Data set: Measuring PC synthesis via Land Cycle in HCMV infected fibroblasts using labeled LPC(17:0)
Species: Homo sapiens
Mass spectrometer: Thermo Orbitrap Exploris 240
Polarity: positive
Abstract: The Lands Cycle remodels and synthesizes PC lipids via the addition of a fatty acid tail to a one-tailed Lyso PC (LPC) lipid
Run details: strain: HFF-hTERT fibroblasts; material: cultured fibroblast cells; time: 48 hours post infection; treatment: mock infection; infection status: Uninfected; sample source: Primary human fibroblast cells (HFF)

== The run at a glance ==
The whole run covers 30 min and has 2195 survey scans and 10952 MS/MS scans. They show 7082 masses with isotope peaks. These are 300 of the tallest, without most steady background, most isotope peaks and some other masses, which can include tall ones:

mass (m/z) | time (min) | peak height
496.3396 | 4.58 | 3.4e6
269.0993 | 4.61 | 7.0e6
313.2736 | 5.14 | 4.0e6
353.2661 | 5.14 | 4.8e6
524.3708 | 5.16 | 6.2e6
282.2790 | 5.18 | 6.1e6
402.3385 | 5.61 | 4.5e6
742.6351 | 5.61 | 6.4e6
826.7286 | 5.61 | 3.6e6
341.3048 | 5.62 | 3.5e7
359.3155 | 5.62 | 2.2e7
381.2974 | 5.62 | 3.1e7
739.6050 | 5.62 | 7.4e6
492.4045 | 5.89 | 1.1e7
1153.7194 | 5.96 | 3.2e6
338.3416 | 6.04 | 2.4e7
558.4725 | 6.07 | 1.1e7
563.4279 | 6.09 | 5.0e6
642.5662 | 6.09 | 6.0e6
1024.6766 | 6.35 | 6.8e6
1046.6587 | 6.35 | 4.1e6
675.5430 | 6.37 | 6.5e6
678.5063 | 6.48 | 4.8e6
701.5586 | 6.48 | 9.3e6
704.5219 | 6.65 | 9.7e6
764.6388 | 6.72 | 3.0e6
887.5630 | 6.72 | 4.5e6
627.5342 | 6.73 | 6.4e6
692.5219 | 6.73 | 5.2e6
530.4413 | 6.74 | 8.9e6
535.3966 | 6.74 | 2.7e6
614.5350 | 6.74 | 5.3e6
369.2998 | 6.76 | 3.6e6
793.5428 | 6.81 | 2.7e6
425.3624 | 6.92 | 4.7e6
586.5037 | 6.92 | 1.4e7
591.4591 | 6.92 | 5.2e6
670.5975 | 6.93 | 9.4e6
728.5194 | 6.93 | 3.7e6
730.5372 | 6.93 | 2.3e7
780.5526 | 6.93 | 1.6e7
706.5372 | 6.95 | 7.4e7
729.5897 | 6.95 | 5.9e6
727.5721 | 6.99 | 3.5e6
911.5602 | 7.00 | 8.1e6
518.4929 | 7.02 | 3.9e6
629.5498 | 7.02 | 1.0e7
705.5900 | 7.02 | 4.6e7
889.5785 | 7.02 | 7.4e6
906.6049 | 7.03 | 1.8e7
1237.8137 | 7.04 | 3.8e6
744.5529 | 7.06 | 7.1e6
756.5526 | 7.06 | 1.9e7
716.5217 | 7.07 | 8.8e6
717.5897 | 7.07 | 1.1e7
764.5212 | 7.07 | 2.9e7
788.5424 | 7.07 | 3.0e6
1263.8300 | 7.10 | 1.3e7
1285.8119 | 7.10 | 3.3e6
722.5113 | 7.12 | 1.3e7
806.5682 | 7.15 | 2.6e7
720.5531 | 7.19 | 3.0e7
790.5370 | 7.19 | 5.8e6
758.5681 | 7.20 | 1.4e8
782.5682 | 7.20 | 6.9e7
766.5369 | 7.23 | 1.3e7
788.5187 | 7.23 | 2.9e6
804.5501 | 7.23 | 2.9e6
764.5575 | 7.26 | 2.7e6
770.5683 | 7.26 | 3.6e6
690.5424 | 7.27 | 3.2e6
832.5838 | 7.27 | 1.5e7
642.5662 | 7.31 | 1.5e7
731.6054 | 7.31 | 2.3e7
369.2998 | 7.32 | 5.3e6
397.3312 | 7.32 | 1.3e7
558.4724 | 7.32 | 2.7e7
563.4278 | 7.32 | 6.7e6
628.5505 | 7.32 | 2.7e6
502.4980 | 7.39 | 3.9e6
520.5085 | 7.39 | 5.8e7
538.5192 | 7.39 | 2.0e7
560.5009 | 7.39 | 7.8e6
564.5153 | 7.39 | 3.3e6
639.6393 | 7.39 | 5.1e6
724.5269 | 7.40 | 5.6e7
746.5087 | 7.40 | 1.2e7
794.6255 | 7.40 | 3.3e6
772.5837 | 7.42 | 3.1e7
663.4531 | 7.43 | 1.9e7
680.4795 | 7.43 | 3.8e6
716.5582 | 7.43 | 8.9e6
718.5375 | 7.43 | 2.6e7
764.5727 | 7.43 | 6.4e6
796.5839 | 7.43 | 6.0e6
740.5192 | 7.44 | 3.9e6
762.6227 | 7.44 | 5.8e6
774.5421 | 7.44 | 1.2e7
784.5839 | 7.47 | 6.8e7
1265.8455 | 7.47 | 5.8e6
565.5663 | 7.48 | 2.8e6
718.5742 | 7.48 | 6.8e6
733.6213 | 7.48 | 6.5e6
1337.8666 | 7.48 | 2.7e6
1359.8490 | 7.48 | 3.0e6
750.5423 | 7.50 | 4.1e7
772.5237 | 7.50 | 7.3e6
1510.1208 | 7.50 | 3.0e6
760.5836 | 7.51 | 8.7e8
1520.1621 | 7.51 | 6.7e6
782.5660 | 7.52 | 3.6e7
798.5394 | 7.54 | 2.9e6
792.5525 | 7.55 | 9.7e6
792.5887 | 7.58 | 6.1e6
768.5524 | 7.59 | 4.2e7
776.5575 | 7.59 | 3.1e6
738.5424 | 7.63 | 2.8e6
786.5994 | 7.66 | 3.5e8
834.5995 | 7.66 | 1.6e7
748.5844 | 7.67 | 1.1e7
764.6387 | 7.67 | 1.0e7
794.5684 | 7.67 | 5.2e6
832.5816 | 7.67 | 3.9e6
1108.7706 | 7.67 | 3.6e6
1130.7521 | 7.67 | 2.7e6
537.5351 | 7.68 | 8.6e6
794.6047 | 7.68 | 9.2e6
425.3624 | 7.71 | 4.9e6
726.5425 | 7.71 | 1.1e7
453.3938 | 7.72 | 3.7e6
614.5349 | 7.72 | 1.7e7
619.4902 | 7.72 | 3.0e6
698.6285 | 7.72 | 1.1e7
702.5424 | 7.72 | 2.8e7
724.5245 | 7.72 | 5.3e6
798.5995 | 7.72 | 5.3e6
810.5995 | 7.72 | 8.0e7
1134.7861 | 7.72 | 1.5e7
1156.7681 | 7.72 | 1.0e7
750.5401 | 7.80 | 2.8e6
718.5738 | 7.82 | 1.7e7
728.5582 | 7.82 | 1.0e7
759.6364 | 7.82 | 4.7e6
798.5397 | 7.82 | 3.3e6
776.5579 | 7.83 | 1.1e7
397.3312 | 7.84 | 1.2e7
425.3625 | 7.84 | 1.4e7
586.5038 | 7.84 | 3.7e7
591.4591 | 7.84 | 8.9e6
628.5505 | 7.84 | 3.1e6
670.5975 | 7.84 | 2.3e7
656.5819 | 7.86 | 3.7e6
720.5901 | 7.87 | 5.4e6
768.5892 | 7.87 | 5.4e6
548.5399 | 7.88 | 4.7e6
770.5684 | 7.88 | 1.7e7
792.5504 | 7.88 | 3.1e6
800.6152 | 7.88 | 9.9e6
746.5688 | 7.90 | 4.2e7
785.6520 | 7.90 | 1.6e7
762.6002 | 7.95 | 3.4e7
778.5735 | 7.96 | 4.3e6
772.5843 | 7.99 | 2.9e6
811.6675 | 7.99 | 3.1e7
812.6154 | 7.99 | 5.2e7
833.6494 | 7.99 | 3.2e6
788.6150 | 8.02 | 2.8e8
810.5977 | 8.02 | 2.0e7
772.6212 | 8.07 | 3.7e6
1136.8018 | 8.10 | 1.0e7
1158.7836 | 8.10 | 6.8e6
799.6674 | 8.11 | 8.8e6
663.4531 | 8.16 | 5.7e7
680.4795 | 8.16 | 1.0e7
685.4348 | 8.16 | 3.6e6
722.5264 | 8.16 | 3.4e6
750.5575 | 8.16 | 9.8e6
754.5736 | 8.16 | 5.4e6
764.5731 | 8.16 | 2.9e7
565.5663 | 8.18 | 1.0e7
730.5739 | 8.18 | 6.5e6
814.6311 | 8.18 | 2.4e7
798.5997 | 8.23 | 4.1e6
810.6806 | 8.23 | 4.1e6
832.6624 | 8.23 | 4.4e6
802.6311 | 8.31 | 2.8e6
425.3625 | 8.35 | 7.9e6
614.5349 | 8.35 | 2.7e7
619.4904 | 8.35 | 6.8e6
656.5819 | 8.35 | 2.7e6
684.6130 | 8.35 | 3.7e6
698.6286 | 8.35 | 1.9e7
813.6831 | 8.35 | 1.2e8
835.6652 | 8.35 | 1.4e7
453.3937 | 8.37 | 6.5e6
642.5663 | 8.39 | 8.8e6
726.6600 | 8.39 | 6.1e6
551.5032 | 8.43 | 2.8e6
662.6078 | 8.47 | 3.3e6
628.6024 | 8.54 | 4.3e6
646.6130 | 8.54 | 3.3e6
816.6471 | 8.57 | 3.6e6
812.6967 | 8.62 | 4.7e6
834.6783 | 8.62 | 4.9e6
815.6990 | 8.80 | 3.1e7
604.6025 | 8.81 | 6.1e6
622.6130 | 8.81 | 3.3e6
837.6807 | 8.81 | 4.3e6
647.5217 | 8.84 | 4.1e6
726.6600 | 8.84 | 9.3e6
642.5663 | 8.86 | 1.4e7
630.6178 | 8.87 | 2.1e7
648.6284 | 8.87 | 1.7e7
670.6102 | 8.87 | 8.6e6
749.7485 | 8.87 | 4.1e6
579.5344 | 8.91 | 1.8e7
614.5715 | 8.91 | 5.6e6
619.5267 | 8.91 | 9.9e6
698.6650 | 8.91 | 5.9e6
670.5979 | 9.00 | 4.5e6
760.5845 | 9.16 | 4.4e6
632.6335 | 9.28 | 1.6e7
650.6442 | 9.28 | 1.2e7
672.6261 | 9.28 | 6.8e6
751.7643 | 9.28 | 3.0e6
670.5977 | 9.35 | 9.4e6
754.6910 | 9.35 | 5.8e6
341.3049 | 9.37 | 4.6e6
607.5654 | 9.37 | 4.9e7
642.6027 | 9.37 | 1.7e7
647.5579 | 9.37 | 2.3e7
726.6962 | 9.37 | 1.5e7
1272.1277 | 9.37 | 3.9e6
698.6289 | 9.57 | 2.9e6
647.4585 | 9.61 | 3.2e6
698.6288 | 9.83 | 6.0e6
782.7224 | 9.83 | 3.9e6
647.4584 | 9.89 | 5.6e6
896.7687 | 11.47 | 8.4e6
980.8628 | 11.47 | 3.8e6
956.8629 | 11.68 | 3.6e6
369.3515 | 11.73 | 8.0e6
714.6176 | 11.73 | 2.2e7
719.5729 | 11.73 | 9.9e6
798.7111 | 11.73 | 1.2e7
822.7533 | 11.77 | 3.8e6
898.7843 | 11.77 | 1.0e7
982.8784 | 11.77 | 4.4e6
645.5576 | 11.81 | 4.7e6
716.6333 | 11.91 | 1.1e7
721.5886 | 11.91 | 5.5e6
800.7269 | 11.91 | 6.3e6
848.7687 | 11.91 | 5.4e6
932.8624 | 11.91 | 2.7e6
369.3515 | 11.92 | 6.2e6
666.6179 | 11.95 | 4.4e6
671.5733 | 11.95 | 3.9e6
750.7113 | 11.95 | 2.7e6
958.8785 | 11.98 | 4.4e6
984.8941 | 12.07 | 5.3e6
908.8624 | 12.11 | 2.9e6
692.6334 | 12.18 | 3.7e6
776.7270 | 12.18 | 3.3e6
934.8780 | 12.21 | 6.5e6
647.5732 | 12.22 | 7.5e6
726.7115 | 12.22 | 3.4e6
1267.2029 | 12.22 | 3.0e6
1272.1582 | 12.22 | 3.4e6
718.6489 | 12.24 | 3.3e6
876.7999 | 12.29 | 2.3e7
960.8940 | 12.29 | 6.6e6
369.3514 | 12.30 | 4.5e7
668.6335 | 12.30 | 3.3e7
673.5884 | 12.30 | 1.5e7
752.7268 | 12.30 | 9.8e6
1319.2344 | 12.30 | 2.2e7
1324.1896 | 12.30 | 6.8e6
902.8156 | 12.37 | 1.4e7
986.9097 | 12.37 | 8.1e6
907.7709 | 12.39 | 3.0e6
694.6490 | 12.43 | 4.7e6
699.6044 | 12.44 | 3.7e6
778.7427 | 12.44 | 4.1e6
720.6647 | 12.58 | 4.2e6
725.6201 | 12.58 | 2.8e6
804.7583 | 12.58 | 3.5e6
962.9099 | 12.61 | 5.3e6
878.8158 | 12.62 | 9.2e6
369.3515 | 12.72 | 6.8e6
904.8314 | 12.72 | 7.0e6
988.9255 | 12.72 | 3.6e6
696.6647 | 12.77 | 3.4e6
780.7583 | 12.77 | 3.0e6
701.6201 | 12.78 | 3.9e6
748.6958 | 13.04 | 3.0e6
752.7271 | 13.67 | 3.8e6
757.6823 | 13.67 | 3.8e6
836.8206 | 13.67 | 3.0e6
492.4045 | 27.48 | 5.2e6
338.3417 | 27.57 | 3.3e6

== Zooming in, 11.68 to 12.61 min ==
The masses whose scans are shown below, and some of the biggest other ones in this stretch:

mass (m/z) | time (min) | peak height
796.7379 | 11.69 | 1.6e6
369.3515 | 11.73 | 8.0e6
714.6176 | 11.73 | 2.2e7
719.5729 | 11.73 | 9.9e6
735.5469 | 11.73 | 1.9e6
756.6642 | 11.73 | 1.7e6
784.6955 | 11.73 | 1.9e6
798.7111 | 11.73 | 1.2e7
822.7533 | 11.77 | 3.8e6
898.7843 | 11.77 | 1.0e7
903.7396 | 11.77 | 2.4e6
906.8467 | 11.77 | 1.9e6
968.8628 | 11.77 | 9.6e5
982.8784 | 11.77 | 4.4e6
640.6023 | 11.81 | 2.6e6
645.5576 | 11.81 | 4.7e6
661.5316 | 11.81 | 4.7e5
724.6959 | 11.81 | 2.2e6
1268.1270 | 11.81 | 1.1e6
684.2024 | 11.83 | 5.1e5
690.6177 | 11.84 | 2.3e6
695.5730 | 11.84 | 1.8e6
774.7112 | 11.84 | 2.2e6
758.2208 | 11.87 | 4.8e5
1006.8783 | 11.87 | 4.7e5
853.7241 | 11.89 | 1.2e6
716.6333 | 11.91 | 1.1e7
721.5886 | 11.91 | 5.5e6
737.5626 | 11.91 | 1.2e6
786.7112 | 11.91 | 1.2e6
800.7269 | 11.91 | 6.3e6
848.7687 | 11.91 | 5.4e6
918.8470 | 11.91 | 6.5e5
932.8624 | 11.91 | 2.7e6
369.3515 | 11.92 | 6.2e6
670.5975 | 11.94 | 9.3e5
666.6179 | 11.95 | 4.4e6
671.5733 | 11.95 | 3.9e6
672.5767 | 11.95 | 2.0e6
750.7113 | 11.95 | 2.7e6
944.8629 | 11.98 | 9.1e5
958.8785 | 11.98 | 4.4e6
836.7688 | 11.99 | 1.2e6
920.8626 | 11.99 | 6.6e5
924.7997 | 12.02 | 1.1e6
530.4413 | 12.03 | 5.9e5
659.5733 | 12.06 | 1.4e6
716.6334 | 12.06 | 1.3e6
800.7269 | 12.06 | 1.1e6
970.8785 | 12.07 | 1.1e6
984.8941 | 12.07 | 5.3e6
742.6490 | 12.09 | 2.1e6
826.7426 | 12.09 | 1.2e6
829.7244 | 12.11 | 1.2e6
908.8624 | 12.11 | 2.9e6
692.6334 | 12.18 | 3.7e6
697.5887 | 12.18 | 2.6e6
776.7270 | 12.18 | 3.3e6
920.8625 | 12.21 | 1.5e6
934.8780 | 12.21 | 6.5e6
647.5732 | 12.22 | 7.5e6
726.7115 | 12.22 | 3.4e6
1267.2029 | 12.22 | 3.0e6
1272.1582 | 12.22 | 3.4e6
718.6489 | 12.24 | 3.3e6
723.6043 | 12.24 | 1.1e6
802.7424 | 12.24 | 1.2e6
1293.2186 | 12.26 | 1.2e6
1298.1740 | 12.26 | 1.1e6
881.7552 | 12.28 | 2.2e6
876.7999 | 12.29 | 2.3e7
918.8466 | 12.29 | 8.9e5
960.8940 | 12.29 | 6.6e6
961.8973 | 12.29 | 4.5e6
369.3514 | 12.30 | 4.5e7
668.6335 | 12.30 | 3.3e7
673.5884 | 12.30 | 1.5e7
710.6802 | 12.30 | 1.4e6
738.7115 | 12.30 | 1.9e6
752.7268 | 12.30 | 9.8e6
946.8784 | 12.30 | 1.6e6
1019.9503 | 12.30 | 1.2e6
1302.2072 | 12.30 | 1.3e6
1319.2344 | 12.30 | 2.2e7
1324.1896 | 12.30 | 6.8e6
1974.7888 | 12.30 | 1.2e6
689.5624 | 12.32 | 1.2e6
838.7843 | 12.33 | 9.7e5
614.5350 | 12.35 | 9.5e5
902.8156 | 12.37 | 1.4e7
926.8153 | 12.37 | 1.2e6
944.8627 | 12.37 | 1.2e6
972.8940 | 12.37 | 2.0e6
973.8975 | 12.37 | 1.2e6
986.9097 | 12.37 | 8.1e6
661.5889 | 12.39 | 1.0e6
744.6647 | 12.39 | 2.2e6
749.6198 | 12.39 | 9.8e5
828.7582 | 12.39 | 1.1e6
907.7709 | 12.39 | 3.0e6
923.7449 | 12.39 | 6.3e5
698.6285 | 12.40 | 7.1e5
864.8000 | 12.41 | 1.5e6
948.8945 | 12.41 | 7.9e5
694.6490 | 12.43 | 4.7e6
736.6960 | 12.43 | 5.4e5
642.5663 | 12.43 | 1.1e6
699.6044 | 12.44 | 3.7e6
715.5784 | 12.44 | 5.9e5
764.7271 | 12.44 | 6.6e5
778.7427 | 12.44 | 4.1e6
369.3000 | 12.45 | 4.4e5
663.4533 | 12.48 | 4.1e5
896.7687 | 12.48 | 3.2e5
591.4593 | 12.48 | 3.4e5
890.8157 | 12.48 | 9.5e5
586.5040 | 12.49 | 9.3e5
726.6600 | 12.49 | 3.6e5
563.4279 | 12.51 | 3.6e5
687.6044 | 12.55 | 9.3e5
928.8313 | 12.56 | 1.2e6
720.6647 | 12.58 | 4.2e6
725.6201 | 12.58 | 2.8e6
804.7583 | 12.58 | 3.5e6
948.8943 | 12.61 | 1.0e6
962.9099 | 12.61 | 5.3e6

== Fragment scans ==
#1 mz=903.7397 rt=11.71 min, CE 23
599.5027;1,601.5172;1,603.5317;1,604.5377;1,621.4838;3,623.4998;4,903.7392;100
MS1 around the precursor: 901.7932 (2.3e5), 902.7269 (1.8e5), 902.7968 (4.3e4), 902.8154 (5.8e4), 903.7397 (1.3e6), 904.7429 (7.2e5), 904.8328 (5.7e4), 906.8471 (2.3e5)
Ion C57H100NaO6+, likely [M+Na]+ of C57H100O6; structure open.

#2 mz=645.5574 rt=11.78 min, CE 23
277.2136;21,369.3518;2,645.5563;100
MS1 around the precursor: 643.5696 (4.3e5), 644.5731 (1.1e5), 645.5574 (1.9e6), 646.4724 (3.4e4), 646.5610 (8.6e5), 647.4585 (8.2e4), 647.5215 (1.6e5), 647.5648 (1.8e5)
Tentatively the lipid CE 16:1 (C43H74O2, [M+Na]+).

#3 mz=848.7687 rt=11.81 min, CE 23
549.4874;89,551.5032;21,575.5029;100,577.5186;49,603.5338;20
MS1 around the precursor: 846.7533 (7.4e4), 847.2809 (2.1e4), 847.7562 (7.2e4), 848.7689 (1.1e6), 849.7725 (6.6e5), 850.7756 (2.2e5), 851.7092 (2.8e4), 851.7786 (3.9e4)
triacylglycerol; TG 50:2; C53H98O6; [M+NH4]+. Only the total of carbons and double bonds is known.

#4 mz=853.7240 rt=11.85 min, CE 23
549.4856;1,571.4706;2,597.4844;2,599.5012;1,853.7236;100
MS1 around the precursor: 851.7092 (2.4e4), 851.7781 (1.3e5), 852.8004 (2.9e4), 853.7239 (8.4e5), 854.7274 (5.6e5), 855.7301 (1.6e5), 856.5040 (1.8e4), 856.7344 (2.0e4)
Elutes with scan 3, and together they fit one molecule, C53H98O6, as [M+NH4]+ there and [M+Na]+ here. So this ion is probably C53H98NaO6+.

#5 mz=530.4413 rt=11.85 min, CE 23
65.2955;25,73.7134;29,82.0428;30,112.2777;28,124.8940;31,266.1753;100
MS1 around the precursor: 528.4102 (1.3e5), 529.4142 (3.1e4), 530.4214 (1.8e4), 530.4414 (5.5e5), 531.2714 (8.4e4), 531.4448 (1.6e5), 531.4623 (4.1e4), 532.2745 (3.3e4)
Best ion formula, uncertain: C30H60NO6+. Some main peaks are unassigned, so the spectrum may be mixed.

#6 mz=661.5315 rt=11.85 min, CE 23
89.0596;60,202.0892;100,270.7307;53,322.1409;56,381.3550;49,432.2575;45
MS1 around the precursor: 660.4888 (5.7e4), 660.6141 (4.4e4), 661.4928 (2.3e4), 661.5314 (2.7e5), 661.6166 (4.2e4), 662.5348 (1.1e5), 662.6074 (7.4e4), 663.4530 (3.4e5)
Appears at about the same time as scan 2, and the two masses fit one molecule, C43H74O2, as [M+Na]+ there and [M+K]+ here. That would make the ion C43H74KO2+.

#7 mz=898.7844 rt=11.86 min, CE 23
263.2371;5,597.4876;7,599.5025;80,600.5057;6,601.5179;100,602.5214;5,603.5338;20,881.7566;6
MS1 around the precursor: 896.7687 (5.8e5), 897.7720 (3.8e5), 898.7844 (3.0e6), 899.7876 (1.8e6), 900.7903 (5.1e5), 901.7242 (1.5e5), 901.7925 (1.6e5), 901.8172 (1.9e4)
Elutes with scan 1, and together they fit one molecule, C57H100O6, as [M+Na]+ there and [M+NH4]+ here. Level 3: TG 54:5 | C57H100O6 | [M+NH4]+.

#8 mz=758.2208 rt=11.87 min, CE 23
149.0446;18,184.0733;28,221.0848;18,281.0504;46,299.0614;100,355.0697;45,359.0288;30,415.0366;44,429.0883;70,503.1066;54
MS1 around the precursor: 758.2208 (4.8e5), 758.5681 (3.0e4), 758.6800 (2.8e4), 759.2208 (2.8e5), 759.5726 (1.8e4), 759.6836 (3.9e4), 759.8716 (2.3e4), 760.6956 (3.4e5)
No formula scored well. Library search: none.

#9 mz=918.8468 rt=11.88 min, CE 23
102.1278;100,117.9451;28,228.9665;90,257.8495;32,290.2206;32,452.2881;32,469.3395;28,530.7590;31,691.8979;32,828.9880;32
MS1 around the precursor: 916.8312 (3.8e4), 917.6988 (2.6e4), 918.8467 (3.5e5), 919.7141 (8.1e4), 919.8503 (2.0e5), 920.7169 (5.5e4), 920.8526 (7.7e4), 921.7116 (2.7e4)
Best ion formula, uncertain: C58H112NO6+. Some main peaks are unassigned, so the spectrum may be mixed.

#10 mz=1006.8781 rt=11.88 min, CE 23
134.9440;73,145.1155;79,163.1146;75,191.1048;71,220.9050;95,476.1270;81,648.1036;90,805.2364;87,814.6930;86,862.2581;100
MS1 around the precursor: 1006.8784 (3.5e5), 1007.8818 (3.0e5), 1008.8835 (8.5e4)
Best ion formula, uncertain: C65H116NO6+. Some main peaks are unassigned, so the spectrum may be mixed.

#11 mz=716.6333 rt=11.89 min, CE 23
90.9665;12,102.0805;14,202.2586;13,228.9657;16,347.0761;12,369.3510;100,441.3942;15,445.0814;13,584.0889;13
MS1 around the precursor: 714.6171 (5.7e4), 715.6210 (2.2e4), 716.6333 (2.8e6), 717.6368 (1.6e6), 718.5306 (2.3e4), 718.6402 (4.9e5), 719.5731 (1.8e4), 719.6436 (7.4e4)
CE 22:5, C49H78O2, [M+NH4]+; cholesteryl ester by its class-specific fragments.

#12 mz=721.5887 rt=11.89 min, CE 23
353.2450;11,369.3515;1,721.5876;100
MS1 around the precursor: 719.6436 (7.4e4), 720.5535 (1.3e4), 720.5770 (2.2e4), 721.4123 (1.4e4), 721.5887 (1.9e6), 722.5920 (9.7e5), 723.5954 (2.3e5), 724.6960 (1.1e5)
Comes out with scan 11, and the two masses fit one molecule, C49H78O2, as [M+NH4]+ there and [M+Na]+ here. Tentatively the lipid CE 22:5 (C49H78O2, [M+Na]+).

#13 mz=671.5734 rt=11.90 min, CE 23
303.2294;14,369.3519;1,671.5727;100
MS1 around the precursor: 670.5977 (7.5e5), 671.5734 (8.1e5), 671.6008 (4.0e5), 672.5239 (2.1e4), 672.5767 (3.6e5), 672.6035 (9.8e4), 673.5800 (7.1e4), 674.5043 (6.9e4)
Tentatively the lipid CE 18:2 (C45H76O2, [M+Na]+).

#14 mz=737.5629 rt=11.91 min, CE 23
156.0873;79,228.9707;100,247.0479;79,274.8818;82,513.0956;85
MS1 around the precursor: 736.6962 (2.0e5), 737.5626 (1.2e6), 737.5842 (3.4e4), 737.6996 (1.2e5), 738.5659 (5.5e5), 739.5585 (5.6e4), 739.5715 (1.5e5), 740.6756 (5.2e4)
Elutes with scan 11, and the two masses fit one molecule, C49H78O2, as [M+NH4]+ there and [M+K]+ here. That would make the ion C49H78KO2+.

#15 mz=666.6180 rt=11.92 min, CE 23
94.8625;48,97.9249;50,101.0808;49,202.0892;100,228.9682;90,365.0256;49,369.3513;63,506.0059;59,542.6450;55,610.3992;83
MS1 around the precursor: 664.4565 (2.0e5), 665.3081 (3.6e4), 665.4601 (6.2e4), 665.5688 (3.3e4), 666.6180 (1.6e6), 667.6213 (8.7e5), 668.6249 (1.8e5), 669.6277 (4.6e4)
Elutes with scan 13, and the two masses fit one molecule, C45H76O2, as [M+Na]+ there and [M+NH4]+ here. cholesteryl ester; CE 18:2; C45H76O2; [M+NH4]+.

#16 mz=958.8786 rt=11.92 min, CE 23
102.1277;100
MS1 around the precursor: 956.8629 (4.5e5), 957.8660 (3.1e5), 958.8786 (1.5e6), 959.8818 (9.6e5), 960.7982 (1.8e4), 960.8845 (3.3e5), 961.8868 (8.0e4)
Best ion formula, uncertain: C61H116NO6+. A better scan would help confirm this.

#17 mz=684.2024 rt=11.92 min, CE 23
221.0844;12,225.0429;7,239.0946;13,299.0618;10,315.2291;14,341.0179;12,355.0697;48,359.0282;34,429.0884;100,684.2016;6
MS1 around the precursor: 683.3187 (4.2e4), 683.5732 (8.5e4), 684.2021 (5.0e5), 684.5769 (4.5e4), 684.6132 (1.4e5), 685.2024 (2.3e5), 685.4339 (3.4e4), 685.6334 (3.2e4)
Likely siloxane background ion.

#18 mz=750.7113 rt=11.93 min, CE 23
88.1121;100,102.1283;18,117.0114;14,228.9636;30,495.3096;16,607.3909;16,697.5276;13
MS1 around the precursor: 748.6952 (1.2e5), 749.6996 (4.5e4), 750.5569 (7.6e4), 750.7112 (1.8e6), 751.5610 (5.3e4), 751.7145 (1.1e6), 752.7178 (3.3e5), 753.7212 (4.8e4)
Best ion formula, uncertain: C51H92NO2+.

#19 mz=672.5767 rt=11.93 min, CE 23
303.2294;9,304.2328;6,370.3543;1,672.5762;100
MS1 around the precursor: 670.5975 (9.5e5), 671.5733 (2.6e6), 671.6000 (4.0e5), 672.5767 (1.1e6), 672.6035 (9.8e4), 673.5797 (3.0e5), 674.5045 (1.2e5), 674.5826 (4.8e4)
Tentatively the lipid CE 18:2 (C45H76O2, [M+Na]+). The selected precursor is its M+1 isotope peak.

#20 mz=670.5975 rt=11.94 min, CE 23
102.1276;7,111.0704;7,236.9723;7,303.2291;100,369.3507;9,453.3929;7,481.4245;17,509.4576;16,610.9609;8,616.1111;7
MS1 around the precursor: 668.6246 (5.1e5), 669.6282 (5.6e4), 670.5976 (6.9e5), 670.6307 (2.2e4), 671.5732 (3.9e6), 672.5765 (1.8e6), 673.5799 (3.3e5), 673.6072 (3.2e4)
Best ion formula, uncertain: C40H80NO6+.

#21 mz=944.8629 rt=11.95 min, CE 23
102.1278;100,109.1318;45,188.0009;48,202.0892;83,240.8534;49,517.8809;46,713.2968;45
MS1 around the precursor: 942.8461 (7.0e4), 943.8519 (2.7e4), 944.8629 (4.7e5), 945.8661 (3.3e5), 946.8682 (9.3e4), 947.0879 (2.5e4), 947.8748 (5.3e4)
Best ion formula, uncertain: C60H114NO6+. Some main peaks are unassigned, so the spectrum may be mixed.

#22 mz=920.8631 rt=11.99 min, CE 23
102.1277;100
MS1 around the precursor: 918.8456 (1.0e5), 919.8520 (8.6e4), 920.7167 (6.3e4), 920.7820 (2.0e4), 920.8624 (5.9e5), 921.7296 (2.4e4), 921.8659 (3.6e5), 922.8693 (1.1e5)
The ion is C58H114NO6+. Likely class: Glycerolipids.

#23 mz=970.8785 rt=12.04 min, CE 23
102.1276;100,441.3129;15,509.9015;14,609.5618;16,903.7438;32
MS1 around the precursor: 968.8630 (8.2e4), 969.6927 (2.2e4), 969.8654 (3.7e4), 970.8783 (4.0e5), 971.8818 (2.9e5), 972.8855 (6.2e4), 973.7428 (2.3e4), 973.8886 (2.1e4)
The ion is C62H116NO6+. Likely class: Glycerolipids.

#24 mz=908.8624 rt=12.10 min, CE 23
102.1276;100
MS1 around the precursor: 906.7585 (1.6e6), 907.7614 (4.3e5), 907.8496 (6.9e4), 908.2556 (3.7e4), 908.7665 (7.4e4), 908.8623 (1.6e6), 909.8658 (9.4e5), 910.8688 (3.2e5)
The ion is C57H114NO6+. Likely class: Glycerolipids.

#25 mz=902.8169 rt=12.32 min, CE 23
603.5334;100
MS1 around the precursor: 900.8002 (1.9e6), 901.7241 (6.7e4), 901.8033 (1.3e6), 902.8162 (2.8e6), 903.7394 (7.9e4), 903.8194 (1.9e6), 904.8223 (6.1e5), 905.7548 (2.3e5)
triacylglycerol; TG 54:3; C57H104O6; [M+NH4]+. Sum composition; the individual chains are not resolved.

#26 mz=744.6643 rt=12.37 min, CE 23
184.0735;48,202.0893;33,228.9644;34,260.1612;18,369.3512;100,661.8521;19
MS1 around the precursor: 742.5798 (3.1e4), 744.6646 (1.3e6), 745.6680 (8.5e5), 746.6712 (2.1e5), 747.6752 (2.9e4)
Lipid: CE 24:5 (C51H82O2, [M+NH4]+).

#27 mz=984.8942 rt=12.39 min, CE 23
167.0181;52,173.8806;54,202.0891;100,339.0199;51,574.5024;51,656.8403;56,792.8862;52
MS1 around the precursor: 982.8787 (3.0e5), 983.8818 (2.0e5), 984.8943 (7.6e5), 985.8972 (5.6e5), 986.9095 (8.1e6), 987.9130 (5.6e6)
Best ion formula, uncertain: C63H118NO6+. Some main peaks are unassigned, so the spectrum may be mixed.

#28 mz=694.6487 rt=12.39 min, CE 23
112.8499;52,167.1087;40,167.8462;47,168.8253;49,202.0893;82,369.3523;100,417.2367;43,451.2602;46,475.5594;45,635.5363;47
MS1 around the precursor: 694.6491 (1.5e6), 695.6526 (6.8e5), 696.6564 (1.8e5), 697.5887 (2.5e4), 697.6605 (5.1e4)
Fragments are those of a cholesteryl ester. Mass fits CE 20:2, C47H80O2, as [M+NH4]+. Double-bond position and branching are not determined.

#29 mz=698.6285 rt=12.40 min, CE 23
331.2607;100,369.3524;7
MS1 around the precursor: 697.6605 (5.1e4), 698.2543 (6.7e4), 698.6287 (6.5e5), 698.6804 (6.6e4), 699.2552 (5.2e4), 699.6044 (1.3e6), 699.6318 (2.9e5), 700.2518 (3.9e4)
Best ion formula, uncertain: C42H84NO6+. A better scan would help confirm this.

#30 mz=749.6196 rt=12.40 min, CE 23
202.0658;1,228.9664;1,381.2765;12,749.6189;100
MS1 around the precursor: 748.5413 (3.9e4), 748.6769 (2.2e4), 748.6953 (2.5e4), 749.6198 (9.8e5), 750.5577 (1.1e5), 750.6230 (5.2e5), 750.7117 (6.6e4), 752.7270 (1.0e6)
Appears at about the same time as scan 26, and together they fit one molecule, C51H82O2, as [M+NH4]+ there and [M+Na]+ here. Likely the lipid CE 24:5 (C51H82O2, [M+Na]+). This ion alone may not settle the call.

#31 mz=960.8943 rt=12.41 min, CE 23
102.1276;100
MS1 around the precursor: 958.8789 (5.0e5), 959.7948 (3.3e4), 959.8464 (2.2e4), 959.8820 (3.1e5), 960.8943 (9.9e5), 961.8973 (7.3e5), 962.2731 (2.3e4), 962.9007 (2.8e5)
Best ion formula, uncertain: C61H118NO6+.

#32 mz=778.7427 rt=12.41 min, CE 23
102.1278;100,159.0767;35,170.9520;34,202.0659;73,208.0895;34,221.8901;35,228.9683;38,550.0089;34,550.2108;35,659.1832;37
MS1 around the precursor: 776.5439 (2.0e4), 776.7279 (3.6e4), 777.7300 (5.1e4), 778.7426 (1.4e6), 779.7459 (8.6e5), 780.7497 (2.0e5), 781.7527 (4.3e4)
Best ion formula, uncertain: C53H96NO2+. Some main peaks are unassigned, so the spectrum may be mixed.

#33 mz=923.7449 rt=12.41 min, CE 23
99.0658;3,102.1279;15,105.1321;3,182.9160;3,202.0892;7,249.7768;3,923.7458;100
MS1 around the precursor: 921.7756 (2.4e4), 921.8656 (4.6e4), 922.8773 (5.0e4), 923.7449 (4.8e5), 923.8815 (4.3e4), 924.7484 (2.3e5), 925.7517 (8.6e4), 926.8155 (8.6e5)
Appears at about the same time as scan 25, and together they fit one molecule, C57H104O6, as [M+NH4]+ there and [M+K]+ here. The ion is then C57H104KO6+.

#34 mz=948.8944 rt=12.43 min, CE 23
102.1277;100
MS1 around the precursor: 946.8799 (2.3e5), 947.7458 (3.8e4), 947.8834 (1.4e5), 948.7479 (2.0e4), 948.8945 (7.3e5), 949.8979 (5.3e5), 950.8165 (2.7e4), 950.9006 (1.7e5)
Best ion formula, uncertain: C60H118NO6+.

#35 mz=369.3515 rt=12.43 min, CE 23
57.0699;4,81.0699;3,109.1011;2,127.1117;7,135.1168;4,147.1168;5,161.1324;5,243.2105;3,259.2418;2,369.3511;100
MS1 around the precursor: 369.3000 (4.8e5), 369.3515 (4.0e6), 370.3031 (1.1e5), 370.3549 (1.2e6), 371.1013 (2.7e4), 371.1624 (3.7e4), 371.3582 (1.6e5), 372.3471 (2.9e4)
The ion is C27H45+. May be an in-source fragment.

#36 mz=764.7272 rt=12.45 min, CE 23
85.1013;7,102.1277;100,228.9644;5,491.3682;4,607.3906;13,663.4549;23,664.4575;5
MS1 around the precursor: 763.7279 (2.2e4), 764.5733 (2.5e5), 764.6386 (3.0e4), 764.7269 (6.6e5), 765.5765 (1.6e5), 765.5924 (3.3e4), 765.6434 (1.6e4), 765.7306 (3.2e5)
No formula scored well. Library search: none.

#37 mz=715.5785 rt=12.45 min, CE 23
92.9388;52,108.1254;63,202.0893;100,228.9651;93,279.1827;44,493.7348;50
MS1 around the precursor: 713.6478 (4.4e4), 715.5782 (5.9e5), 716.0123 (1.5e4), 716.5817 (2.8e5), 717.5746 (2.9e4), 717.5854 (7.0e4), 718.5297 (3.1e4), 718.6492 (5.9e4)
Appears at about the same time as scan 28, and together they fit one molecule, C47H80O2, as [M+NH4]+ there and [M+K]+ here. That would make the ion C47H80KO2+.

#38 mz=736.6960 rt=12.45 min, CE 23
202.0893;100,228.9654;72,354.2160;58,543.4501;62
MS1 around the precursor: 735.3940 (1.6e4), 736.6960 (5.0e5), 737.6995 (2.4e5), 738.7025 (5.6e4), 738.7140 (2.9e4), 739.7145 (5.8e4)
Best ion formula, uncertain: C50H90NO2+. Some main peaks are unassigned, so the spectrum may be mixed.

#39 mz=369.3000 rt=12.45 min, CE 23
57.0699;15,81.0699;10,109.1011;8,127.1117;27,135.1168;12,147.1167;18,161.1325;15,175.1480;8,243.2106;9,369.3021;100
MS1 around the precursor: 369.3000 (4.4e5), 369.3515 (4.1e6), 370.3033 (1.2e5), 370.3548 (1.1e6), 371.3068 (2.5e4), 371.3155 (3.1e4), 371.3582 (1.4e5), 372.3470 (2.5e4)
Best ion formula, uncertain: C22H41O4+. The spectrum may be mixed.

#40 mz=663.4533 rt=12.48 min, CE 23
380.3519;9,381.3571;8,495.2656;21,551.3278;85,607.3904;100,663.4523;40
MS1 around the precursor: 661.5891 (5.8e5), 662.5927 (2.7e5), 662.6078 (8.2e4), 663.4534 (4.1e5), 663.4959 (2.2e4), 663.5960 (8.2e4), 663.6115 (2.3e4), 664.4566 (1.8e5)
Precursor loses C4H8 to 607.3904. [M+H]+ of C42H63O4P, probably Tris(2,4-di-tert-butylphenyl)phosphate, CC(C)(C)c1ccc(OP(=O)(Oc2ccc(C(C)(C)C)cc2C(C)(C)C)Oc2ccc(C(C)(C)C)cc2C(C)(C)C)c(C(C)(C)C)c1.
Structure candidates for C42H63O4P [M+H]+, most likely first:
  78% Tris(2,4-di-tert-butylphenyl)phosphate, CC(C)(C)c1ccc(OP(=O)(Oc2ccc(C(C)(C)C)cc2C(C)(C)C)Oc2ccc(C(C)(C)C)cc2C(C)(C)C)c(C(C)(C)C)c1
  22% none of these

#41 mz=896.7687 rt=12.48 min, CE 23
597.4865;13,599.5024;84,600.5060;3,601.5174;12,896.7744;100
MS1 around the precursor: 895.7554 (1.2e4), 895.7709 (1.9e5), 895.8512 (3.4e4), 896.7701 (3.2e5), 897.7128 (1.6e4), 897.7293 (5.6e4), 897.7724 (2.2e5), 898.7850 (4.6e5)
Best ion formula, uncertain: C57H102NO6+.

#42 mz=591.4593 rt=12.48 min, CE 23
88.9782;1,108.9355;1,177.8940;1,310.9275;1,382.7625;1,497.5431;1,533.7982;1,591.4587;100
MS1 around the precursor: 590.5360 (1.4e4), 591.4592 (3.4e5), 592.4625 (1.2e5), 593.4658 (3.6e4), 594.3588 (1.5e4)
Best ion formula, uncertain: C34H64NaO6+. This ion alone may not settle the call.

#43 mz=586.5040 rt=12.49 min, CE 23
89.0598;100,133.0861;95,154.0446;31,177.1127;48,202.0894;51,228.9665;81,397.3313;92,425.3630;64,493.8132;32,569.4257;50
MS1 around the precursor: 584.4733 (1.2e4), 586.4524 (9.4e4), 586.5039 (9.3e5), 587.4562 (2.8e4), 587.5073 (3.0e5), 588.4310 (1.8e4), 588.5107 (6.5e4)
Best ion formula, uncertain: C34H68NO6+. Some main peaks are unassigned, so the spectrum may be mixed.

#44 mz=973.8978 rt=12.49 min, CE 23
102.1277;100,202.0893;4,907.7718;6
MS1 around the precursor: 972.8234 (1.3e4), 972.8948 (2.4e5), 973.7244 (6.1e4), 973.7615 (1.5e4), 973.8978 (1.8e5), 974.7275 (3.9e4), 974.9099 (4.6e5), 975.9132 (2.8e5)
Best ion formula, uncertain: C62H118NO6+. The selected precursor is its M+1 isotope peak.

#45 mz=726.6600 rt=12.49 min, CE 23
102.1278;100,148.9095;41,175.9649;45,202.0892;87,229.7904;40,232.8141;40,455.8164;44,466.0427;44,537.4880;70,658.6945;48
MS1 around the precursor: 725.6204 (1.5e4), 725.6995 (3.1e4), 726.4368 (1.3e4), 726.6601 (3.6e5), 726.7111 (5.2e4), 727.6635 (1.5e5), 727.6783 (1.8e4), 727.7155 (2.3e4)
The ion is C44H88NO6+.

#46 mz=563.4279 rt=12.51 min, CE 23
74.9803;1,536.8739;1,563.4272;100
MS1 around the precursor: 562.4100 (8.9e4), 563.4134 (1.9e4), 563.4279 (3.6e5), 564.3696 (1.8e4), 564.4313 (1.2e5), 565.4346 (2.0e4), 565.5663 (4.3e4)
Best ion formula, uncertain: C32H60NaO6+. This ion alone may not settle the call.

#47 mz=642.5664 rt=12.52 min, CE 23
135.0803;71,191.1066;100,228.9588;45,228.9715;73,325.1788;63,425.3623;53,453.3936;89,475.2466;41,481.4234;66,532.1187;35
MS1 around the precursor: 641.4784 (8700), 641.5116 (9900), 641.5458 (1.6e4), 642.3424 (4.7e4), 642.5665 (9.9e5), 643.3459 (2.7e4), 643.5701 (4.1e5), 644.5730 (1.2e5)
The ion is C38H76NO6+.

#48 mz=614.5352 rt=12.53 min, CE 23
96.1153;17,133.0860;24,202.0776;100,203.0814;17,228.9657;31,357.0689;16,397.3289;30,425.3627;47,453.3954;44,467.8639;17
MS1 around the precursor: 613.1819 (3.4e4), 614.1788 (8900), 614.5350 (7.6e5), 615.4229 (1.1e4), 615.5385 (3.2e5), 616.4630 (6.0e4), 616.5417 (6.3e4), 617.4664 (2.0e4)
The ion is C36H72NO6+. A better scan would help confirm this.

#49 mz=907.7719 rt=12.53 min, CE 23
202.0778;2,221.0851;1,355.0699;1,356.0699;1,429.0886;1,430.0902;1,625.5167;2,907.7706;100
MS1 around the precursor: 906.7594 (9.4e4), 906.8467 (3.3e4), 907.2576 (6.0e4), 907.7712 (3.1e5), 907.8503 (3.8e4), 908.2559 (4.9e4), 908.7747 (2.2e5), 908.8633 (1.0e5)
This mass peaks at the same time as that of scan 25, and the two masses fit one molecule, C57H104O6, as [M+NH4]+ there and [M+Na]+ here. So this ion is probably C57H104NaO6+.

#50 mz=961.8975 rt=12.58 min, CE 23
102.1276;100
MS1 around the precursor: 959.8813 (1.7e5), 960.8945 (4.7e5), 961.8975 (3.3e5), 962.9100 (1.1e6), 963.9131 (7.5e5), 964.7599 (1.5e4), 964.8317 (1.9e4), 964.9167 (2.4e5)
Best ion formula, uncertain: C61H118NO6+. The selected precursor is its M+1 isotope peak.

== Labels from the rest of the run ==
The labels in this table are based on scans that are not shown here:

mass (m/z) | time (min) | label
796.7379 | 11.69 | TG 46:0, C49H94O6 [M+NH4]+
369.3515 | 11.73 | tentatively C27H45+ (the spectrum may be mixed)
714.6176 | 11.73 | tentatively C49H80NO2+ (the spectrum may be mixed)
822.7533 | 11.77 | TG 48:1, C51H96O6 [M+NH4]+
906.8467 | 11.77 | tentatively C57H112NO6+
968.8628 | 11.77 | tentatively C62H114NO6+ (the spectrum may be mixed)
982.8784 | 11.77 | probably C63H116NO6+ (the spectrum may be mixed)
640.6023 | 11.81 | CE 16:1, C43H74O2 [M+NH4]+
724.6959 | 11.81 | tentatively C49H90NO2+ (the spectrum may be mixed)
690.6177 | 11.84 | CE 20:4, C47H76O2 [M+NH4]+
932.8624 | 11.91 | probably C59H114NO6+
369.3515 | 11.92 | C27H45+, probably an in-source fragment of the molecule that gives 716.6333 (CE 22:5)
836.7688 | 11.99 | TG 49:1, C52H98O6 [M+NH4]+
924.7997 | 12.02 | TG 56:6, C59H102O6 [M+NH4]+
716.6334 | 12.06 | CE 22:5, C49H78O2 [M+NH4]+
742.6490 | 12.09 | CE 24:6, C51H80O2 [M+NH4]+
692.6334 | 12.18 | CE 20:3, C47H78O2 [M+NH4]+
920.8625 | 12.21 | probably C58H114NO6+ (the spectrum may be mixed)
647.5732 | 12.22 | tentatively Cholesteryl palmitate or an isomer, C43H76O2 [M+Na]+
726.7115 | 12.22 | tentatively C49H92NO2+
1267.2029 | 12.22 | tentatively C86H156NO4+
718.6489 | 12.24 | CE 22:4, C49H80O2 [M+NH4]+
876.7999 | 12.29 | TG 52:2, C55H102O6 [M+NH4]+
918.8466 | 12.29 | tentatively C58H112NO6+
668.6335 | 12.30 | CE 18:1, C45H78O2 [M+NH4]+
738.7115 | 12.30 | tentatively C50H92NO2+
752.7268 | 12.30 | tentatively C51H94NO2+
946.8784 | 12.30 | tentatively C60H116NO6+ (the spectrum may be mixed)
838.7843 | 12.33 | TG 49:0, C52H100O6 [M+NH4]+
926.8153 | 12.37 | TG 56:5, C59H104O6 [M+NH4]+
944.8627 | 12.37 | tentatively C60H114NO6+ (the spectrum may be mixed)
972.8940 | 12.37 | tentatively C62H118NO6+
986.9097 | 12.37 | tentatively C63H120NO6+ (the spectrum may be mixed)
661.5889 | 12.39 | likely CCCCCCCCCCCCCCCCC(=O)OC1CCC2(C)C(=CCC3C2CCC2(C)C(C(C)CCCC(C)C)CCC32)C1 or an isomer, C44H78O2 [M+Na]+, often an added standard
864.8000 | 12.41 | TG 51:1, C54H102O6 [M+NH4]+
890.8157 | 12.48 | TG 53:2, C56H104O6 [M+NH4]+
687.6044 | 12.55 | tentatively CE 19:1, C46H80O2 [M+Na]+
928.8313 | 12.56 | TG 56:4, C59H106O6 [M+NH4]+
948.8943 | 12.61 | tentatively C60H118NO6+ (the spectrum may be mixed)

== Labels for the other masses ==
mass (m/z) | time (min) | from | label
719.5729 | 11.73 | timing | probably [M+Na]+ of the molecule that gives 714.6176 (tentatively C49H76O2)
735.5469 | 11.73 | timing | probably [M+K]+ of the molecule that gives 714.6176 (tentatively C49H76O2)
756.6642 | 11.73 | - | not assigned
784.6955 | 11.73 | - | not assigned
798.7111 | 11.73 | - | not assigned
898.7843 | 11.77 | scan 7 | TG 54:5, C57H100O6 [M+NH4]+
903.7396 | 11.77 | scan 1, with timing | probably [M+Na]+ of the molecule that gives 898.7843 (TG 54:5)
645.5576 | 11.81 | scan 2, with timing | probably [M+Na]+ of the molecule that gives 640.6023 (CE 16:1)
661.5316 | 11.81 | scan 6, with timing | probably [M+K]+ of the molecule that gives 640.6023 (CE 16:1)
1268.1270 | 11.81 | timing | probably [2M+Na]+ of the molecule that gives 640.6023 (CE 16:1)
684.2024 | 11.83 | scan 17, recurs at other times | probably a siloxane background ion (perhaps background, or a peak's tail)
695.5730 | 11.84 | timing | probably [M+Na]+ of the molecule that gives 690.6177 (CE 20:4)
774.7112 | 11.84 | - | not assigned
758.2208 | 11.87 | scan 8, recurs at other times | not assigned (perhaps background, or a peak's tail)
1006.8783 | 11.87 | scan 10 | tentatively C65H116NO6+ (the spectrum may be mixed)
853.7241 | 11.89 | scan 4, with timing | probably [M+Na]+ of the molecule that gives 848.7687 (TG 50:2)
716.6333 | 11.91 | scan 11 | CE 22:5, C49H78O2 [M+NH4]+
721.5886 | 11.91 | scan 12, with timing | probably [M+Na]+ of the molecule that gives 716.6333 (CE 22:5)
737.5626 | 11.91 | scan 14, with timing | probably [M+K]+ of the molecule that gives 716.6333 (CE 22:5)
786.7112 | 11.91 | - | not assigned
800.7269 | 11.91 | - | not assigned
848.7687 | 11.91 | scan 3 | TG 50:2, C53H98O6 [M+NH4]+
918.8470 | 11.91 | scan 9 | tentatively C58H112NO6+ (the spectrum may be mixed)
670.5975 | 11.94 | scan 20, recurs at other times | tentatively C40H80NO6+ (perhaps background, or a peak's tail)
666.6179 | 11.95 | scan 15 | CE 18:2, C45H76O2 [M+NH4]+
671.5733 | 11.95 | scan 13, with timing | probably [M+Na]+ of the molecule that gives 666.6179 (CE 18:2)
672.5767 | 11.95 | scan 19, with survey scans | probably an isotope peak of 671.5733
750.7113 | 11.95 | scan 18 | tentatively C51H92NO2+
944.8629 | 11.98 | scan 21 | tentatively C60H114NO6+ (the spectrum may be mixed)
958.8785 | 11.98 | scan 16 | tentatively C61H116NO6+
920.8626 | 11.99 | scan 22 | C58H114NO6+
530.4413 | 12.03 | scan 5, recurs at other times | tentatively C30H60NO6+ (the spectrum may be mixed) (perhaps background, or a peak's tail)
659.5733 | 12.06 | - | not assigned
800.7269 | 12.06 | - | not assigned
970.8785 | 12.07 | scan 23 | C62H116NO6+
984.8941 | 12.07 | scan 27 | tentatively C63H118NO6+ (the spectrum may be mixed)
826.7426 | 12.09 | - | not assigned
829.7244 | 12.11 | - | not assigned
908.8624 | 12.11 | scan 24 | C57H114NO6+
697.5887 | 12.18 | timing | probably [M+Na]+ of the molecule that gives 692.6334 (CE 20:3)
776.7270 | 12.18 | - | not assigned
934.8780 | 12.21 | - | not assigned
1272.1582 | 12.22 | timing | probably [2M+Na]+ of the molecule that gives 647.5732 (tentatively Cholesteryl palmitate or an isomer)
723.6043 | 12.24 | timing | probably [M+Na]+ of the molecule that gives 718.6489 (CE 22:4)
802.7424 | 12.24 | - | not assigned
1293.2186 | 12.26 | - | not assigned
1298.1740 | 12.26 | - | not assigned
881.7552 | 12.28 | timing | probably [M+Na]+ of the molecule that gives 876.7999 (TG 52:2)
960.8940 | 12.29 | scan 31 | tentatively C61H118NO6+
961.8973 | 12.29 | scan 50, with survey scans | probably an isotope peak of 960.8940
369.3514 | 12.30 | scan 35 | C27H45+
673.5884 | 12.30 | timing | probably [M+Na]+ of the molecule that gives 668.6335 (CE 18:1)
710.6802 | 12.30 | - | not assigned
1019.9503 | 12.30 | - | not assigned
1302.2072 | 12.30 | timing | probably [2M+H]+ of the molecule that gives 668.6335 (CE 18:1)
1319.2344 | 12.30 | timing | probably [2M+NH4]+ of the molecule that gives 668.6335 (CE 18:1)
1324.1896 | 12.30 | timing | probably [2M+Na]+ of the molecule that gives 668.6335 (CE 18:1)
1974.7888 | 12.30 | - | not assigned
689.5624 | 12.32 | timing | probably [M+K]+ of the molecule that gives 668.6335 (CE 18:1)
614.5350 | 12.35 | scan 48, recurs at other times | probably C36H72NO6+ (perhaps background, or a peak's tail)
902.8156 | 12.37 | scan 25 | TG 54:3, C57H104O6 [M+NH4]+
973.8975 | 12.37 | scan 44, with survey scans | probably an isotope peak of 972.8940
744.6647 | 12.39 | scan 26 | CE 24:5, C51H82O2 [M+NH4]+
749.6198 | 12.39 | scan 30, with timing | probably [M+Na]+ of the molecule that gives 744.6647 (CE 24:5)
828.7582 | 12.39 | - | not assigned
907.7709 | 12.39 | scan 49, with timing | probably [M+Na]+ of the molecule that gives 902.8156 (TG 54:3)
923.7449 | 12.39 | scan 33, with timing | probably [M+K]+ of the molecule that gives 902.8156 (TG 54:3)
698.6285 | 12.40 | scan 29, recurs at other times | tentatively C42H84NO6+ (perhaps background, or a peak's tail)
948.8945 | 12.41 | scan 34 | tentatively C60H118NO6+
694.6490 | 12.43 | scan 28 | CE 20:2, C47H80O2 [M+NH4]+
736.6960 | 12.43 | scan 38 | tentatively C50H90NO2+ (the spectrum may be mixed)
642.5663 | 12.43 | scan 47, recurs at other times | probably C38H76NO6+ (perhaps background, or a peak's tail)
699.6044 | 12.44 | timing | probably [M+Na]+ of the molecule that gives 694.6490 (CE 20:2)
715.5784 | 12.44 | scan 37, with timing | probably [M+K]+ of the molecule that gives 694.6490 (CE 20:2)
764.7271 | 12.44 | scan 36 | not assigned
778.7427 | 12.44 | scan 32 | tentatively C53H96NO2+ (the spectrum may be mixed)
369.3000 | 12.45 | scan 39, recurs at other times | tentatively C22H41O4+ (the spectrum may be mixed) (perhaps background, or a peak's tail)
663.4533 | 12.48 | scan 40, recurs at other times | likely Tris(2,4-di-tert-butylphenyl)phosphate, C42H63O4P [M+H]+, usually a lab contaminant (perhaps background, or a peak's tail)
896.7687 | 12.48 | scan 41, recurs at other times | tentatively C57H102NO6+ (perhaps background, or a peak's tail)
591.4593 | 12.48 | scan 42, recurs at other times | tentatively C34H64NaO6+ (perhaps background, or a peak's tail)
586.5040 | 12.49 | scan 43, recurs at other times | tentatively C34H68NO6+ (the spectrum may be mixed) (perhaps background, or a peak's tail)
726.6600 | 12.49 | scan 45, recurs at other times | probably C44H88NO6+ (perhaps background, or a peak's tail)
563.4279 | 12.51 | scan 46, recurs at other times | tentatively C32H60NaO6+ (perhaps background, or a peak's tail)
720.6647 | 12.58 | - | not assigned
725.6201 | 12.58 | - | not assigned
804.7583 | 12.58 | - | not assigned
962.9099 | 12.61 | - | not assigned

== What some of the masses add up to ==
- At 11.73 min, 3 masses probably come from one molecule, C49H76O2: 714.6176 [M+NH4]+, 719.5729 [M+Na]+ and 735.5469 [M+K]+.
- At 11.77 min, 2 masses probably come from one molecule, TG 54:5 (C57H100O6): 898.7843 [M+NH4]+ and 903.7396 [M+Na]+.
- At 11.81 min, 4 masses probably come from one molecule, CE 16:1 (C43H74O2): 640.6023 [M+NH4]+, 645.5576 [M+Na]+, 661.5316 [M+K]+ and 1268.1270 [2M+Na]+.
- At 11.84 min, 2 masses probably come from one molecule, CE 20:4 (C47H76O2): 690.6177 [M+NH4]+ and 695.5730 [M+Na]+.
- At 11.91 min, 4 masses probably come from one molecule, CE 22:5 (C49H78O2): 716.6333 [M+NH4]+, 721.5886 [M+Na]+, 737.5626 [M+K]+ and 369.3515 fragment.
- At 11.91 min, 2 masses probably come from one molecule, TG 50:2 (C53H98O6): 848.7687 [M+NH4]+ and 853.7241 [M+Na]+.
- At 11.95 min, 2 masses probably come from one molecule, CE 18:2 (C45H76O2): 666.6179 [M+NH4]+ and 671.5733 [M+Na]+.
- At 12.18 min, 2 masses probably come from one molecule, CE 20:3 (C47H78O2): 692.6334 [M+NH4]+ and 697.5887 [M+Na]+.
- At 12.22 min, 2 masses probably come from one molecule, tentatively Cholesteryl palmitate or an isomer (C43H76O2): 647.5732 [M+Na]+ and 1272.1582 [2M+Na]+.
- At 12.24 min, 2 masses probably come from one molecule, CE 22:4 (C49H80O2): 718.6489 [M+NH4]+ and 723.6043 [M+Na]+.
- At 12.29 min, 2 masses probably come from one molecule, TG 52:2 (C55H102O6): 876.7999 [M+NH4]+ and 881.7552 [M+Na]+.
- At 12.30 min, 6 masses probably come from one molecule, CE 18:1 (C45H78O2): 668.6335 [M+NH4]+, 673.5884 [M+Na]+, 689.5624 [M+K]+, 1302.2072 [2M+H]+, 1324.1896 [2M+Na]+ and 1319.2344 [2M+NH4]+.
- At 12.37 min, 3 masses probably come from one molecule, TG 54:3 (C57H104O6): 902.8156 [M+NH4]+, 907.7709 [M+Na]+ and 923.7449 [M+K]+.
- At 12.39 min, 2 masses probably come from one molecule, CE 24:5 (C51H82O2): 744.6647 [M+NH4]+ and 749.6198 [M+Na]+.
- At 12.43 min, 3 masses probably come from one molecule, CE 20:2 (C47H80O2): 694.6490 [M+NH4]+, 699.6044 [M+Na]+ and 715.5784 [M+K]+.